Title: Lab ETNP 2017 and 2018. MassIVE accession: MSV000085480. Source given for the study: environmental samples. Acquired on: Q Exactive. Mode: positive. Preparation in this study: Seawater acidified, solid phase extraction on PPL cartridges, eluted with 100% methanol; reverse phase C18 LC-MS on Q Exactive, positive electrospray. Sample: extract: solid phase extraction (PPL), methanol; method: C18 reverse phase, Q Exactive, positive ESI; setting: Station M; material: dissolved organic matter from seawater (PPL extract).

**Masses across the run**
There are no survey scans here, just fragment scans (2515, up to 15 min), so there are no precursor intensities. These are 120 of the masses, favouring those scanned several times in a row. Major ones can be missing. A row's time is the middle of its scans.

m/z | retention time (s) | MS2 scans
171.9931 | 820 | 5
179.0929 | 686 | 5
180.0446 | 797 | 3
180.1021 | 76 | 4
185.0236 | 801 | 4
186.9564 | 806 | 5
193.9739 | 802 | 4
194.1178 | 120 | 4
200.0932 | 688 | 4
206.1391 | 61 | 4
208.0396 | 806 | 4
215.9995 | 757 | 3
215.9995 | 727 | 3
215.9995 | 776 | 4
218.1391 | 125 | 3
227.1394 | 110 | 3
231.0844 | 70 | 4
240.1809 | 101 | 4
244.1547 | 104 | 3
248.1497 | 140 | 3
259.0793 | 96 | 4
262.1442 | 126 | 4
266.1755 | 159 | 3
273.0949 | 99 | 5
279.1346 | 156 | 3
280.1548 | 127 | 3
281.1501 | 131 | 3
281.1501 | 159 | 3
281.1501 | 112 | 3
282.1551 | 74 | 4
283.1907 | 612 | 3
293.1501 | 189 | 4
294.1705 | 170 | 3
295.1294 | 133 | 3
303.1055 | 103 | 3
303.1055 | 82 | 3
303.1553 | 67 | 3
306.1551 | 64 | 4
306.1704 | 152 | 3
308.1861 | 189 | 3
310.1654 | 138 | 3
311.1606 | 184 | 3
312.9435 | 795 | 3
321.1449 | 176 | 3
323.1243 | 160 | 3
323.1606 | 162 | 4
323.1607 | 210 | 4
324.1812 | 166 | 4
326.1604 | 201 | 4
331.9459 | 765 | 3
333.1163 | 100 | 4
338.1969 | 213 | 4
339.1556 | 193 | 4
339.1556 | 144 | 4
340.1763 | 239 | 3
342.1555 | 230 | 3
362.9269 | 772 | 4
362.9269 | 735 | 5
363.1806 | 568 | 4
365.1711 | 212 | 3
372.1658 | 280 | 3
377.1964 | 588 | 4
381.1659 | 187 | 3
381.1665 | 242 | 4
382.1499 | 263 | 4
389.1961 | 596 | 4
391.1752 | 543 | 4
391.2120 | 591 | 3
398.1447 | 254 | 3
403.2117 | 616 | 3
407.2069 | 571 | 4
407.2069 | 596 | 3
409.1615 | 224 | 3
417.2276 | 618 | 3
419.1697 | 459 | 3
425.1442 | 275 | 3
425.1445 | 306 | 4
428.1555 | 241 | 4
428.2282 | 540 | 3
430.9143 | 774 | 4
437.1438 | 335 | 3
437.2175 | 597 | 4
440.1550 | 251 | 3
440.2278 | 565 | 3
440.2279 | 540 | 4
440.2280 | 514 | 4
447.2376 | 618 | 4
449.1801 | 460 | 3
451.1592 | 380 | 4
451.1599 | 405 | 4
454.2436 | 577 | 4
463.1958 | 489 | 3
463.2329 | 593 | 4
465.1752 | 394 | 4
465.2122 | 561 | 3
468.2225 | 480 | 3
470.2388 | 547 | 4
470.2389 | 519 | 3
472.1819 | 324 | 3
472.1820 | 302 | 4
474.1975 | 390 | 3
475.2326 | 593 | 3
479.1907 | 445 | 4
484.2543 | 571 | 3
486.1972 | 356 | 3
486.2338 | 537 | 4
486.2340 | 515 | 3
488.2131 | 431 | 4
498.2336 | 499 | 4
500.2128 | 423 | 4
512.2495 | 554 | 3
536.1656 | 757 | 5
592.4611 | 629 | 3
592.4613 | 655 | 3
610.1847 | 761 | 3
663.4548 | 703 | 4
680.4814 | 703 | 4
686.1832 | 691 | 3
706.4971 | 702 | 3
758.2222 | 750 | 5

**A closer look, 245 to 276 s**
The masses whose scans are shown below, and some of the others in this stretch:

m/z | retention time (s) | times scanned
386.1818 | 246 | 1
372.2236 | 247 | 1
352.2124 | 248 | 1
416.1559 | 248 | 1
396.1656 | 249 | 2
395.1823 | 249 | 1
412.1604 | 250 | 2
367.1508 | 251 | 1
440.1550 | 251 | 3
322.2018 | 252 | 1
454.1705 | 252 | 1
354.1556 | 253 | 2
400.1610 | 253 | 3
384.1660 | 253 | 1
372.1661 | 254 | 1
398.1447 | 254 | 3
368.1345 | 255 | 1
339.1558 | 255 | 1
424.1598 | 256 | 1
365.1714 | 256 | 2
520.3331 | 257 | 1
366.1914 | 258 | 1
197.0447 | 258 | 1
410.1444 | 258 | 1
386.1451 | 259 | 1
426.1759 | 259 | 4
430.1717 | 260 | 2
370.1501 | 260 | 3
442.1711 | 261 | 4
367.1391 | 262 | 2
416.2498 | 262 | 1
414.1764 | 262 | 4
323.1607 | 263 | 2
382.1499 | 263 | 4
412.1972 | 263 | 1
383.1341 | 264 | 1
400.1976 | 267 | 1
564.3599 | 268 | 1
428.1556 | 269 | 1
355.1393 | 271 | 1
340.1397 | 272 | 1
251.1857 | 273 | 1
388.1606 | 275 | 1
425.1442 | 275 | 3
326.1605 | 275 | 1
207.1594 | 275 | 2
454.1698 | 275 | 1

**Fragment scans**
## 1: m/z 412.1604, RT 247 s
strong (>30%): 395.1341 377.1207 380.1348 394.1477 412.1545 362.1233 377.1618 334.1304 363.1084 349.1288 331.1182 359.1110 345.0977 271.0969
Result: Best ion formula, uncertain: C19H26NO9+.
Assigned peaks:
- 395.1341 = C19H23O9+
- 380.1348 = C18H22NO8+
- 363.1084 = C18H19O8+
- 362.1233 = C18H20NO7+
- 349.1288 = C18H21O7+
- 345.0977 = C18H17O7+
- 334.1304 = C17H20NO6+
- 331.1182 = C18H19O6+
- 271.0969 = C16H15O4+

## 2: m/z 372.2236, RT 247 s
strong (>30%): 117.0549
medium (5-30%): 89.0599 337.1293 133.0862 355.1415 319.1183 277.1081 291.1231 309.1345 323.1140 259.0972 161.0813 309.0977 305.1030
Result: C15H34NO9+; most likely C15H30O9 as [M+NH4]+. No structure assigned.
Structure candidates for C15H30O9 [M+NH4]+, most likely first:
- 0.10 COC(=O)COCCOCCOCCOCCOCCOCCO
- 0.06 O=C(O)CCOCCOCCOCCOCCOCCOCCO
- 0.84 other
Assigned peaks:
- 161.0813 = C7H13O4+
- 133.0862 = C6H13O3+
- 117.0549 = C5H9O3+
- 89.0599 = C4H9O2+

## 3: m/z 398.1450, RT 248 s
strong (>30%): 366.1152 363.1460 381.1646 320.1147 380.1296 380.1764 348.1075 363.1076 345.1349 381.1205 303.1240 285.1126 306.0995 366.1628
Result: Best ion formula, uncertain: C18H24NO9+. A better scan would help confirm this.

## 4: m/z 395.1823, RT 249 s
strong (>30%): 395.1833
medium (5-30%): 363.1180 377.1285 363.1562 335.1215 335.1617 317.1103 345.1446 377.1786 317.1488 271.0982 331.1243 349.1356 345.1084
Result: Mass differences fit CH4O to 363.1562, C2H4O2 to 335.1617.

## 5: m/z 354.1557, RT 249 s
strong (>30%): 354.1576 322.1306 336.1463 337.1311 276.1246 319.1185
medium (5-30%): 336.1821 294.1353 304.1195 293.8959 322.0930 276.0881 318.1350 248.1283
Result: Composition C17H24NO7+; not identified further.

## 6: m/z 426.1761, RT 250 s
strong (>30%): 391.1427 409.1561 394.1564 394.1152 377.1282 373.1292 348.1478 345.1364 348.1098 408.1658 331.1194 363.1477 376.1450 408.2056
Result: Best ion formula, uncertain: C20H28NO9+. Another ion of the same compound would help confirm this.

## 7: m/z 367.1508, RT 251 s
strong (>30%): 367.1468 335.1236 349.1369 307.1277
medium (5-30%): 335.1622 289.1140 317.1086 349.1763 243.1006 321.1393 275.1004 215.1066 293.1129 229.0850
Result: Best ion formula, uncertain: C17H23N2O7+. A better scan would help confirm this.

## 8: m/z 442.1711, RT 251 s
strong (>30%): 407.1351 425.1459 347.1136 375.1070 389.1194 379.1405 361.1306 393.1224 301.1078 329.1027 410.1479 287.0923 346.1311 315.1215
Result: Composition C20H28NO10+; not identified further.
Assigned peaks:
- 425.1459 = C20H25O10+
- 407.1351 = C20H23O9+
- 379.1405 = C19H23O8+
- 375.1070 = C19H19O8+
- 347.1136 = C18H19O7+
- 329.1027 = C18H17O6+
- 301.1078 = C17H17O5+

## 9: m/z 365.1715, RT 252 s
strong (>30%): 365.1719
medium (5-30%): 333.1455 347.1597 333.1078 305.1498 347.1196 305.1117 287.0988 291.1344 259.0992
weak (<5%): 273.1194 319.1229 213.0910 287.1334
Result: C18H25N2O6+; most likely C18H24N2O6 as [M+H]+. No structure assigned. A better scan would help confirm this.
Assigned peaks:
- 365.1719 = precursor
- 347.1597 = C18H23N2O5+
- 333.1455 = C17H21N2O5+
- 305.1498 = C16H21N2O4+
- 291.1344 = C15H19N2O4+
- 213.0910 = C14H13O2+

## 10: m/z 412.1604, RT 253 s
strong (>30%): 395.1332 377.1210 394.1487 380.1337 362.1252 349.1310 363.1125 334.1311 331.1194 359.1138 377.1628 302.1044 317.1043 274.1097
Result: Composition C19H26NO9+; not identified further. Another ion of the same compound would help confirm this.

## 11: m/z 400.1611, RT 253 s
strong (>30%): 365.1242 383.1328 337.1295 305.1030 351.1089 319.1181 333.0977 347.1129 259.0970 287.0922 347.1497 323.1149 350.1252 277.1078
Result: Composition C18H26NO9+; not identified further.
Assigned peaks:
- 383.1328 = C18H23O9+
- 365.1242 = C18H21O8+
- 351.1089 = C17H19O8+
- 350.1252 = C17H20NO7+
- 347.1129 = C18H19O7+
- 337.1295 = C17H21O7+
- 333.0977 = C17H17O7+
- 319.1181 = C17H19O6+
- 305.1030 = C16H17O6+
- 287.0922 = C16H15O5+
- 277.1078 = C15H17O5+
- 259.0970 = C15H15O4+

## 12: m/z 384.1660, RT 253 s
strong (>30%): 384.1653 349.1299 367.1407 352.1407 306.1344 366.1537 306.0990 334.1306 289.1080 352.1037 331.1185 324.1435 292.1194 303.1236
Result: Composition C18H26NO8+; not identified further.
Assigned peaks:
- 384.1653 = precursor
- 367.1407 = C18H23O8+
- 352.1407 = C17H22NO7+
- 349.1299 = C18H21O7+
- 331.1185 = C18H19O6+
- 324.1435 = C16H22NO6+
- 306.1344 = C16H20NO5+
- 303.1236 = C17H19O5+
- 292.1194 = C15H18NO5+
- 289.1080 = C16H17O5+

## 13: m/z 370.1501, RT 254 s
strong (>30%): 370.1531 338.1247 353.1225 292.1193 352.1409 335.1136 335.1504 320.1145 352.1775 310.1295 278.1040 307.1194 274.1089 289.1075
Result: Composition C17H24NO8+; not identified further.
Assigned peaks:
- 370.1531 = precursor
- 353.1225 = C17H21O8+
- 352.1409 = C17H22NO7+
- 338.1247 = C16H20NO7+
- 335.1136 = C17H19O7+
- 320.1145 = C16H18NO6+
- 310.1295 = C15H20NO6+
- 292.1193 = C15H18NO5+
- 289.1075 = C16H17O5+

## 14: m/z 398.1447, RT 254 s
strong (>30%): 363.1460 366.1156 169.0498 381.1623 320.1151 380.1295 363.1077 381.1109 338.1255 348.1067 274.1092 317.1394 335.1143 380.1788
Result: Best ion formula, uncertain: C18H24NO9+.

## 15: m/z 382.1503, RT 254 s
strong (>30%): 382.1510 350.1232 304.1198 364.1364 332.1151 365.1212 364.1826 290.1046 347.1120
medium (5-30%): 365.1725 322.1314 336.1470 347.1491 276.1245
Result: Composition C18H24NO8+; not identified further. A better scan would help confirm this.

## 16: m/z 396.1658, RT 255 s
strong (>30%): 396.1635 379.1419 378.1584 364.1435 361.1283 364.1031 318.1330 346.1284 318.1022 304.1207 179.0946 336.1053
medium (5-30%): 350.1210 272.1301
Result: Composition C19H26NO8+; not identified further. A better scan would help confirm this.

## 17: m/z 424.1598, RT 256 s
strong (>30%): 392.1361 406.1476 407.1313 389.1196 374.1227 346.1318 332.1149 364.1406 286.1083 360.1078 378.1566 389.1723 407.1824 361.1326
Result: Best ion formula, uncertain: C20H26NO9+. Another ion of the same compound would help confirm this.
Assigned peaks:
- 392.1361 = C19H22NO8+
- 378.1566 = C19H24NO7+
- 374.1227 = C19H20NO7+
- 364.1406 = C18H22NO7+
- 360.1078 = C18H18NO7+
- 286.1083 = C16H16NO4+

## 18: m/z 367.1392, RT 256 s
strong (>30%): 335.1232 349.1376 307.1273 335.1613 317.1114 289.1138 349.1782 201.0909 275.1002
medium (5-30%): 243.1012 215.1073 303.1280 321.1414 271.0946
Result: Composition C18H23O8+; not identified further. A better scan would help confirm this.

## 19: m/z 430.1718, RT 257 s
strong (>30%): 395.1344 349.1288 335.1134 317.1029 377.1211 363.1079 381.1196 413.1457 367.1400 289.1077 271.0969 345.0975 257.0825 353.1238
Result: C19H28NO10+; most likely C19H24O10 as [M+NH4]+. No structure assigned.
Assigned peaks:
- 413.1457 = C19H25O10+
- 395.1344 = C19H23O9+
- 381.1196 = C18H21O9+
- 367.1400 = C18H23O8+
- 363.1079 = C18H19O8+
- 353.1238 = C17H21O8+
- 349.1288 = C18H21O7+
- 345.0975 = C18H17O7+
- 335.1134 = C17H19O7+
- 317.1029 = C17H17O6+
- 289.1077 = C16H17O5+
- 271.0969 = C16H15O4+

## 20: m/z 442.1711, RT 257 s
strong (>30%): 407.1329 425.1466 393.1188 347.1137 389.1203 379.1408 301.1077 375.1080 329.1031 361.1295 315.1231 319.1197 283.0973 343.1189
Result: Composition C20H28NO10+; not identified further.
Assigned peaks:
- 407.1329 = C20H23O9+
- 393.1188 = C19H21O9+
- 379.1408 = C19H23O8+
- 375.1080 = C19H19O8+
- 361.1295 = C19H21O7+
- 347.1137 = C18H19O7+
- 343.1189 = C19H19O6+
- 329.1031 = C18H17O6+
- 315.1231 = C18H19O5+
- 301.1077 = C17H17O5+
- 283.0973 = C17H15O4+

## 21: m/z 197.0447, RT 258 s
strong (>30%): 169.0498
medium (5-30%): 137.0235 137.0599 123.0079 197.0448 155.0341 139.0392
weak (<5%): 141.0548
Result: Composition C9H9O5+; not identified further.
Assigned peaks:
- 197.0448 = precursor
- 169.0498 = C8H9O4+
- 155.0341 = C7H7O4+
- 141.0548 = C7H9O3+
- 139.0392 = C7H7O3+
- 137.0235 = C7H5O3+

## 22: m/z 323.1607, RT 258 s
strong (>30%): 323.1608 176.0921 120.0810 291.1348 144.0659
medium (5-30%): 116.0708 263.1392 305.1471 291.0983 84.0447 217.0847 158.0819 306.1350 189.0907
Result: [M+H]+ of C16H22N2O5; a weak lead is COC(=O)CCC(NC(=O)C(N)Cc1ccccc1)C(=O)OC or something close to it. Likely class: Carboxylic acids and derivatives.
Assigned peaks:
- 323.1608 = precursor
- 306.1350 = C16H20NO5+
- 291.1348 = C15H19N2O4+
- 263.1392 = C14H19N2O3+
- 189.0907 = C12H13O2+
- 176.0921 = C7H14NO4+
- 158.0819 = C7H12NO3+
- 144.0659 = C6H10NO3+
- 120.0810 = C8H10N+
- 116.0708 = C5H10NO2+
- 84.0447 = C4H6NO+

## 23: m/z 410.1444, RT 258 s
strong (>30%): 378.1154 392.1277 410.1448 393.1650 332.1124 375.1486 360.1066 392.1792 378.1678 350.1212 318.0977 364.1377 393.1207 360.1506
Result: Best ion formula, uncertain: C19H24NO9+. Another ion of the same compound would help confirm this.

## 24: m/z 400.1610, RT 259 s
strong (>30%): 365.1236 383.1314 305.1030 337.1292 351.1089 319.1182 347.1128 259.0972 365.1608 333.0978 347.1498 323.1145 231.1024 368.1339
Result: Composition C18H26NO9+; not identified further.
Assigned peaks:
- 368.1339 = C17H22NO8+
- 365.1236 = C18H21O8+
- 351.1089 = C17H19O8+
- 347.1128 = C18H19O7+
- 337.1292 = C17H21O7+
- 333.0978 = C17H17O7+
- 319.1182 = C17H19O6+
- 305.1030 = C16H17O6+
- 259.0972 = C15H15O4+
- 231.1024 = C14H15O3+

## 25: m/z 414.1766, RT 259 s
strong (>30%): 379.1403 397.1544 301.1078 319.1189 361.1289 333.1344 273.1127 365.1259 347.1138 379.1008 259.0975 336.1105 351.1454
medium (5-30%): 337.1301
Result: Best ion formula, uncertain: C19H28NO9+.
Assigned peaks:
- 379.1403 = C19H23O8+
- 361.1289 = C19H21O7+
- 351.1454 = C18H23O7+
- 347.1138 = C18H19O7+
- 333.1344 = C18H21O6+
- 319.1189 = C17H19O6+
- 301.1078 = C17H17O5+
- 273.1127 = C16H17O4+

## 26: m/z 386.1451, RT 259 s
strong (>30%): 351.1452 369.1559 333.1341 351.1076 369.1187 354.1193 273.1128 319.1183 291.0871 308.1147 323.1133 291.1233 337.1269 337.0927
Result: Composition C17H24NO9+; not identified further.
Assigned peaks:
- 369.1187 = C17H21O9+
- 354.1193 = C16H20NO8+
- 351.1076 = C17H19O8+
- 337.0927 = C16H17O8+
- 323.1133 = C16H19O7+
- 291.1233 = C16H19O5+
- 291.0871 = C15H15O6+
- 273.1128 = C16H17O4+

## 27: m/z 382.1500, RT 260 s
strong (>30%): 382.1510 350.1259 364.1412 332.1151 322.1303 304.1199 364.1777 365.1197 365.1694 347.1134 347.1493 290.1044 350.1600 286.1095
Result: Composition C18H24NO8+; not identified further. A better scan would help confirm this.

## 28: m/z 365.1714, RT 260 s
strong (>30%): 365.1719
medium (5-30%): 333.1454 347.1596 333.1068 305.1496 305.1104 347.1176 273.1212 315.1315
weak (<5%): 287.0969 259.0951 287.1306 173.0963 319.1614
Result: Best ion formula, uncertain: C18H25N2O6+. A better scan would help confirm this.

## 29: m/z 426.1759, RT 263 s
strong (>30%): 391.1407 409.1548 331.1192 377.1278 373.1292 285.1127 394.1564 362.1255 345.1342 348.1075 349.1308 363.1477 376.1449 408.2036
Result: Composition C20H28NO9+; not identified further.

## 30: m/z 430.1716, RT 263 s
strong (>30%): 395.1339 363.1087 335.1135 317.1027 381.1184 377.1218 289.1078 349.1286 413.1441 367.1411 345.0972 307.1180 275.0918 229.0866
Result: C19H28NO10+; most likely C19H24O10 as [M+NH4]+. No structure assigned.
Assigned peaks:
- 413.1441 = C19H25O10+
- 395.1339 = C19H23O9+
- 381.1184 = C18H21O9+
- 363.1087 = C18H19O8+
- 349.1286 = C18H21O7+
- 345.0972 = C18H17O7+
- 335.1135 = C17H19O7+
- 317.1027 = C17H17O6+
- 307.1180 = C16H19O6+
- 289.1078 = C16H17O5+
- 229.0866 = C14H13O3+

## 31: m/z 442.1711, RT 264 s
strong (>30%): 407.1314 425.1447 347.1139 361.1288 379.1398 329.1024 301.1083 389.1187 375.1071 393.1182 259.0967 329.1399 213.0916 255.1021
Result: Composition C20H28NO10+; not identified further.
Assigned peaks:
- 425.1447 = C20H25O10+
- 393.1182 = C19H21O9+
- 379.1398 = C19H23O8+
- 375.1071 = C19H19O8+
- 361.1288 = C19H21O7+
- 347.1139 = C18H19O7+
- 329.1399 = C19H21O5+
- 329.1024 = C18H17O6+
- 301.1083 = C17H17O5+
- 259.0967 = C15H15O4+
- 213.0916 = C14H13O2+

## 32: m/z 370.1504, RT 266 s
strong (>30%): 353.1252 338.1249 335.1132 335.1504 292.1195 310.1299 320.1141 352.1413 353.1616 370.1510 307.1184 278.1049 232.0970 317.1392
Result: Composition C17H24NO8+; not identified further.
Assigned peaks:
- 370.1510 = precursor
- 338.1249 = C16H20NO7+
- 335.1132 = C17H19O7+
- 320.1141 = C16H18NO6+
- 310.1299 = C15H20NO6+
- 307.1184 = C16H19O6+
- 292.1195 = C15H18NO5+
- 232.0970 = C13H14NO3+

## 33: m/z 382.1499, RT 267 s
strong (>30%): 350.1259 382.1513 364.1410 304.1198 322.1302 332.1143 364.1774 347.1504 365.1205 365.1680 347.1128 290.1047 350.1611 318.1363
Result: Composition C18H24NO8+; not identified further. A better scan would help confirm this.

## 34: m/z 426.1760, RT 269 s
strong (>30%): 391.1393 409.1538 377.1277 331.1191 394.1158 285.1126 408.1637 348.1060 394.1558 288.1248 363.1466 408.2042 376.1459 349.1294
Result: Best ion formula, uncertain: C20H28NO9+. Another ion of the same compound would help confirm this.

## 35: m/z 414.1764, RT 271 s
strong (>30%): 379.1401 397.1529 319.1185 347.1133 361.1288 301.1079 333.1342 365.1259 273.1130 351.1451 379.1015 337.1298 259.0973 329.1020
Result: Mass differences fit H2O + NH3 to 379.1401.

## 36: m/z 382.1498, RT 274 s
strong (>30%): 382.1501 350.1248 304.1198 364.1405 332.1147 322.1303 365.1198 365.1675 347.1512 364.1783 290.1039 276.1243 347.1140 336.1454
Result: Composition C18H24NO8+; not identified further.
Assigned peaks:
- 382.1501 = precursor
- 364.1405 = C18H22NO7+
- 350.1248 = C17H20NO7+
- 347.1140 = C18H19O7+
- 336.1454 = C17H22NO6+
- 332.1147 = C17H18NO6+
- 322.1303 = C16H20NO6+
- 290.1039 = C15H16NO5+
- 276.1243 = C15H18NO4+

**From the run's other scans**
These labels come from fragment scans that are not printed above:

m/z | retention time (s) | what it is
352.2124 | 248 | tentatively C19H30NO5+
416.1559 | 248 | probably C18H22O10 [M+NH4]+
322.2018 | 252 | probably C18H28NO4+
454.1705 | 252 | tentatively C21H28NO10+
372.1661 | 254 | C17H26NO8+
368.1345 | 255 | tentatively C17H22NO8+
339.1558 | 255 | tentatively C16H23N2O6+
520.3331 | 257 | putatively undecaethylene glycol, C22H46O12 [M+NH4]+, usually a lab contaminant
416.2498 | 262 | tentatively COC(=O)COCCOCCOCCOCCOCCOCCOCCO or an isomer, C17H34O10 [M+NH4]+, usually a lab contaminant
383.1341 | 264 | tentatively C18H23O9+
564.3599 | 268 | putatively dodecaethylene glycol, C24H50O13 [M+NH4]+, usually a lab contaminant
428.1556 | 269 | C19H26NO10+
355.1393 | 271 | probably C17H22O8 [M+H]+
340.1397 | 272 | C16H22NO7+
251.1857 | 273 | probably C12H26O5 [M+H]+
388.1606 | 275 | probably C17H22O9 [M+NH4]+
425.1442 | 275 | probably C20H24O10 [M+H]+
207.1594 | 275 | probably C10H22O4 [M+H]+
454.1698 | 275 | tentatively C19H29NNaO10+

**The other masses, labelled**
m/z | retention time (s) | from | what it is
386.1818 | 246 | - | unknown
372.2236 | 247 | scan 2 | probably C15H30O9 [M+NH4]+
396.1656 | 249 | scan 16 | probably C19H26NO8+
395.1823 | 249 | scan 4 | unknown
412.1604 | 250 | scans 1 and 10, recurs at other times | tentatively C19H26NO9+ (perhaps background, or a peak's tail)
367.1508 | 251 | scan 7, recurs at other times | tentatively C17H23N2O7+ (perhaps background, or a peak's tail)
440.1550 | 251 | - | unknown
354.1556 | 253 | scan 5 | probably C17H24NO7+
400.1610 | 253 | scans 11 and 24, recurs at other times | C18H26NO9+ (perhaps background, or a peak's tail)
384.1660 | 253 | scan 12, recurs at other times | C18H26NO8+ (perhaps background, or a peak's tail)
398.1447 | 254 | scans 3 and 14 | tentatively C18H24NO9+
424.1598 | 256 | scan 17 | tentatively C20H26NO9+
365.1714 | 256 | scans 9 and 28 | probably C18H24N2O6 [M+H]+
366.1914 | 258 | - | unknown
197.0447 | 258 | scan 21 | C9H9O5+
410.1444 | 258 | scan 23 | tentatively C19H24NO9+
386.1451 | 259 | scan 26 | C17H24NO9+
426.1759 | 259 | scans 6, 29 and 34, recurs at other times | tentatively C20H28NO9+ (perhaps background, or a peak's tail)
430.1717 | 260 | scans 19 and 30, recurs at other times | probably C19H24O10 [M+NH4]+ (perhaps background, or a peak's tail)
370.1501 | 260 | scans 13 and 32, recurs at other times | C17H24NO8+ (perhaps background, or a peak's tail)
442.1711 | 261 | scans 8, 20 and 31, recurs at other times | C20H28NO10+ (perhaps background, or a peak's tail)
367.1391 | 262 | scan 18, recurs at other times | probably C18H23O8+ (perhaps background, or a peak's tail)
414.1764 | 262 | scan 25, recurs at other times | tentatively C19H28NO9+ (perhaps background, or a peak's tail)
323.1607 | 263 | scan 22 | tentatively COC(=O)CCC(NC(=O)C(N)Cc1ccccc1)C(=O)OC or an isomer, C16H22N2O5 [M+H]+
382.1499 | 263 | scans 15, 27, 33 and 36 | probably C18H24NO8+
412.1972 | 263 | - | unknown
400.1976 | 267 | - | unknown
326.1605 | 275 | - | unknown